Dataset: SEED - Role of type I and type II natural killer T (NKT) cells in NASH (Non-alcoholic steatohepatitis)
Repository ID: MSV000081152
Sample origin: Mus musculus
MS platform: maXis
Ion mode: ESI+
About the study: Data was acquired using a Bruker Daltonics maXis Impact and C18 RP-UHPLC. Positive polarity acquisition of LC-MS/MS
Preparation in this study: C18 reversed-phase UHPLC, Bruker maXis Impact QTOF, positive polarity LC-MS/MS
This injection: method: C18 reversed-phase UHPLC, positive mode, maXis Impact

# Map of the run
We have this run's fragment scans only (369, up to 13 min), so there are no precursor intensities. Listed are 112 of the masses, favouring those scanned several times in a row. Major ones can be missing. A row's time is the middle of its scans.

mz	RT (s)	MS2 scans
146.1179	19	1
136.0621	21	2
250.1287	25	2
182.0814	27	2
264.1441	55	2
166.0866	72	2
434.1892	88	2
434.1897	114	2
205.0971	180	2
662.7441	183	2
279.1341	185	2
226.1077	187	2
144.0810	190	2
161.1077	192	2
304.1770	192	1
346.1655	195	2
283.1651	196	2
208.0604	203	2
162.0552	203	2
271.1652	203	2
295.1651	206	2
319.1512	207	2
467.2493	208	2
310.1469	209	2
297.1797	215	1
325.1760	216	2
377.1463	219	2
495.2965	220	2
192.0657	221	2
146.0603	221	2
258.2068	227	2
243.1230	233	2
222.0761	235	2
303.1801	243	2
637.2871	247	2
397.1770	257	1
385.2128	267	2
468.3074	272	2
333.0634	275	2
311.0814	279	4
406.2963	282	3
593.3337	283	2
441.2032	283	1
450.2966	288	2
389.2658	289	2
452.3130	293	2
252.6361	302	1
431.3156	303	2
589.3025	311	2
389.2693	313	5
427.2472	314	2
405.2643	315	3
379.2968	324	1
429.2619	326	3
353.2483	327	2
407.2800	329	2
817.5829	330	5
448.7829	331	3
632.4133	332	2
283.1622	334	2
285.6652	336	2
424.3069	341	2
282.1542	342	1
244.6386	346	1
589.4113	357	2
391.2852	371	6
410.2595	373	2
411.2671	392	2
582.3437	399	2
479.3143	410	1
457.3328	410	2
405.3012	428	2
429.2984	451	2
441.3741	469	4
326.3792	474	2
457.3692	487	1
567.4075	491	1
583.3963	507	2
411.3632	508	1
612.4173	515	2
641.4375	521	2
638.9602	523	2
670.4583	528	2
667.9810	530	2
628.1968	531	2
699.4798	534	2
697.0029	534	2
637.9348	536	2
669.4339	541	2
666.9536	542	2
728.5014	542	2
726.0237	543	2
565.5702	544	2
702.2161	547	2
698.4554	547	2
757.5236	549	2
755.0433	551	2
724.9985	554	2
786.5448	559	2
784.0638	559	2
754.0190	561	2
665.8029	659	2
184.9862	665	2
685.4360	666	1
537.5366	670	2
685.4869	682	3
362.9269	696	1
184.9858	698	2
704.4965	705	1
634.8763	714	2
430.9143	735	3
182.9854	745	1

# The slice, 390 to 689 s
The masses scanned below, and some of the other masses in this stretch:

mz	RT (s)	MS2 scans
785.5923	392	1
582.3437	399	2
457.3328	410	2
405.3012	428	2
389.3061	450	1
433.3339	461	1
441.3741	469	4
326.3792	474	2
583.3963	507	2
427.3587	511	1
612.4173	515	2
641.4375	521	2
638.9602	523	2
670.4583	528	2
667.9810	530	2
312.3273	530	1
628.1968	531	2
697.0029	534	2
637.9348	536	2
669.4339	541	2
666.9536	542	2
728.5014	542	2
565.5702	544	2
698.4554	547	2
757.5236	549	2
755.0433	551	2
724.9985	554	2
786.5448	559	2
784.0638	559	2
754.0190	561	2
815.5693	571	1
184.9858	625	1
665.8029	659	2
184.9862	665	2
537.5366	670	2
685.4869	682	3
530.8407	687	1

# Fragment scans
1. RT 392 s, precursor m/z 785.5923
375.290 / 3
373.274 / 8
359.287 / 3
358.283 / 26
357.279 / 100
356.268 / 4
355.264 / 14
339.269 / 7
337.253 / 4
The ion is C48H81O8+. Likely class: Steroids and steroid derivatives.
Annotated peaks:
- 373.274 C24H37O3+
- 357.279 C24H37O2+
- 355.264 C24H35O2+
- 339.269 C24H35O+

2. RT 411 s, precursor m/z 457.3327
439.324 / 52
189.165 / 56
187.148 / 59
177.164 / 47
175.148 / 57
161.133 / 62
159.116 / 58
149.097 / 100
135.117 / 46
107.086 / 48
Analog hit: 3-Hydroxy-11-ursen-28,13-olide | CC1CCC23CCC4(C)C5(C)CCC6C(C)(C)C(O)CCC6(C)C5C=CC4(OC2=O)C3C1C | [M+H]+ | delta +1.9793 | +O -CH2. (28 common, 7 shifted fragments) Likely C29H44O4, observed as [M+H]+. The scaffold is a hypothesis.
Annotated peaks:
- 439.324 C29H43O3+
- 189.165 C14H21+
- 187.148 C14H19+
- 177.164 C13H21+
- 175.148 C13H19+
- 161.133 C12H17+
- 159.116 C12H15+
- 149.097 C10H13O+
- 135.117 C10H15+
- 107.086 C8H11+

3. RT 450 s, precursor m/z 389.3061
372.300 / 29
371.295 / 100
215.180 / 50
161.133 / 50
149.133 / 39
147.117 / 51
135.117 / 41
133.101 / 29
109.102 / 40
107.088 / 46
The ion is C25H41O3+. Likely class: Steroids and steroid derivatives.
Candidates for C25H42O4 [M+H-H2O]+, with the chance of each:
- Methyl Deoxycholate, COC(=O)CCC(C)C1CCC2C3CCC4CC(O)CCC4(C)C3CC(O)C12C: 0.23
- COC1CCC2(C)C(CCC3C2CC(O)C2(C)C(C(C)CCC(=O)O)CCC32)C1: 0.03
- something else: 0.74
Annotated peaks:
- 371.295 C25H39O2+
- 215.180 C16H23+
- 161.133 C12H17+
- 149.133 C11H17+
- 147.117 C11H15+
- 135.117 C10H15+
- 133.101 C10H13+
- 109.102 C8H13+

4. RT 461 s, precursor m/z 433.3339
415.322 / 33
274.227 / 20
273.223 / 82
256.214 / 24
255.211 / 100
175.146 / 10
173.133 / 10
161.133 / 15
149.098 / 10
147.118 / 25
Likely formula C27H44O4 ([M+H]+, ion C27H45O4+).
Annotated peaks:
- 415.322 C27H43O3+
- 273.223 C19H29O+
- 255.211 C19H27+
- 173.133 C13H17+
- 161.133 C12H17+
- 149.098 C10H13O+
- 147.118 C11H15+

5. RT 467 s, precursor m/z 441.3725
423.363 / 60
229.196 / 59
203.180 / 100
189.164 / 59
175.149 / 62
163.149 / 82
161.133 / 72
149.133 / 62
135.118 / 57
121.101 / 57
[M+H]+, C30H48O2, CC1(C)C=CC2(C)CCC3(C)C(=CCC4C5(C)CCC(O)C(C)(CO)C5CCC43C)C2C1, Soyaspongenol C [level 2] Regioisomers cannot be ruled out by MS2. Compound class: Prenol lipids.
Annotated peaks:
- 423.363 C30H47O+
- 229.196 C17H25+
- 203.180 C15H23+
- 189.164 C14H21+
- 175.149 C13H19+
- 163.149 C12H19+
- 161.133 C12H17+
- 149.133 C11H17+
- 135.118 C10H15+
- 121.101 C9H13+

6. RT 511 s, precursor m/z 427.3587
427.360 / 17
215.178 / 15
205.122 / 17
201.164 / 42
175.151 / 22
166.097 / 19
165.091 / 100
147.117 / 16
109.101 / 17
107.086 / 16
The ion is C29H47O2+.
Annotated peaks:
- 427.360 precursor
- 205.122 C13H17O2+
- 201.164 C15H21+
- 165.091 C10H13O2+
- 147.117 C11H15+
- 109.101 C8H13+
- 107.086 C8H11+

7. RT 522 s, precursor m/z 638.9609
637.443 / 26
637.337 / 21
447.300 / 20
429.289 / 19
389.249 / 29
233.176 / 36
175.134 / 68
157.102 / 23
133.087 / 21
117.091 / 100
Fragments with one fitting formula: 157.102 C12H13+, 133.087 C6H13O3+. No formula scored well. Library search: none.

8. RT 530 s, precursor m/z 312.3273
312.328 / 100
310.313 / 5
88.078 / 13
The ion is C20H42NO+. A better scan would help confirm this.

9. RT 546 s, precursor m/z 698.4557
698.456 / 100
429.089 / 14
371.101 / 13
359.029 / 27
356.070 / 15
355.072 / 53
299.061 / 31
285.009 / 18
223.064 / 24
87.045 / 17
Likely siloxane background ion.

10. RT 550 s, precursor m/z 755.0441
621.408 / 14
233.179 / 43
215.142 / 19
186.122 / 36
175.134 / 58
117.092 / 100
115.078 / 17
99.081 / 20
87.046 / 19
Fragments with one fitting formula: 117.092 C6H13O2+, 99.081 C6H11O+. No formula scored well. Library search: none.

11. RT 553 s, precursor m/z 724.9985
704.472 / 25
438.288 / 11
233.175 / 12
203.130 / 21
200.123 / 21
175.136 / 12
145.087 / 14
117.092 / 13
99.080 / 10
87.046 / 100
Fragments with one fitting formula: 145.087 C7H13O3+, 117.092 C6H13O2+. No formula scored well. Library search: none.

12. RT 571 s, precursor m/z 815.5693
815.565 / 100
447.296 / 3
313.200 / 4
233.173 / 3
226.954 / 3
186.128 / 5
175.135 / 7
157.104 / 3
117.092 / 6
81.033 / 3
Fragments with one fitting formula: 117.092 C6H13O2+. No formula scored well. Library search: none.

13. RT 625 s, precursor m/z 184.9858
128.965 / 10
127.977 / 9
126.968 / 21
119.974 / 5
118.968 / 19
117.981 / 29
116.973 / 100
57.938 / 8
Likely inorganic or metal-containing ion.

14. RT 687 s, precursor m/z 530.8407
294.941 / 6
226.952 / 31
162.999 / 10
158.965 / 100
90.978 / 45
Reads as salt cluster ion (C5H9O12Cl2Na7K+).

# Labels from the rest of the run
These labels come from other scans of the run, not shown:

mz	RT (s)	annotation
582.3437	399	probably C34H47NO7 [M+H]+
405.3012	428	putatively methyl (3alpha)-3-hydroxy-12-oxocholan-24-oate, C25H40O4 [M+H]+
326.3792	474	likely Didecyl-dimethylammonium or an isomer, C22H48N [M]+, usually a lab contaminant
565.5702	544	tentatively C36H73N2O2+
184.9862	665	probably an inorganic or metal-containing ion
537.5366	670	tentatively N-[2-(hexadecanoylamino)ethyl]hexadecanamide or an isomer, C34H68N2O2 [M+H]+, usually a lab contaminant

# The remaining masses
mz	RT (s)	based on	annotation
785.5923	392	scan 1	C48H81O8+
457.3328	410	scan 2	probably C29H44O4 [M+H]+
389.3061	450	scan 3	C25H41O3+
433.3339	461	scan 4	probably C27H44O4 [M+H]+
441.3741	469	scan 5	putatively Soyaspongenol C, C30H48O2 [M+H]+
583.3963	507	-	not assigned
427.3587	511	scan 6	C29H47O2+
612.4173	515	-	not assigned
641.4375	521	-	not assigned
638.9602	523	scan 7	not assigned
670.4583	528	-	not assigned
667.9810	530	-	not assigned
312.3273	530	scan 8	probably C20H42NO+
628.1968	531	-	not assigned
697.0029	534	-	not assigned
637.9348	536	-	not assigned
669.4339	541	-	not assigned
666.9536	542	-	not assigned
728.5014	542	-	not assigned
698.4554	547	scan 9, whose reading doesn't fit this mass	not assigned
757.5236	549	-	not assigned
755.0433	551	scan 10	not assigned
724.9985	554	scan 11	not assigned
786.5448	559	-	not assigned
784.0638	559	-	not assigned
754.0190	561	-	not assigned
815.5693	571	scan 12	not assigned
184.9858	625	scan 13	probably an inorganic or metal-containing ion
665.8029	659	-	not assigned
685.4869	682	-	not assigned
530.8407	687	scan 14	probably a salt cluster ion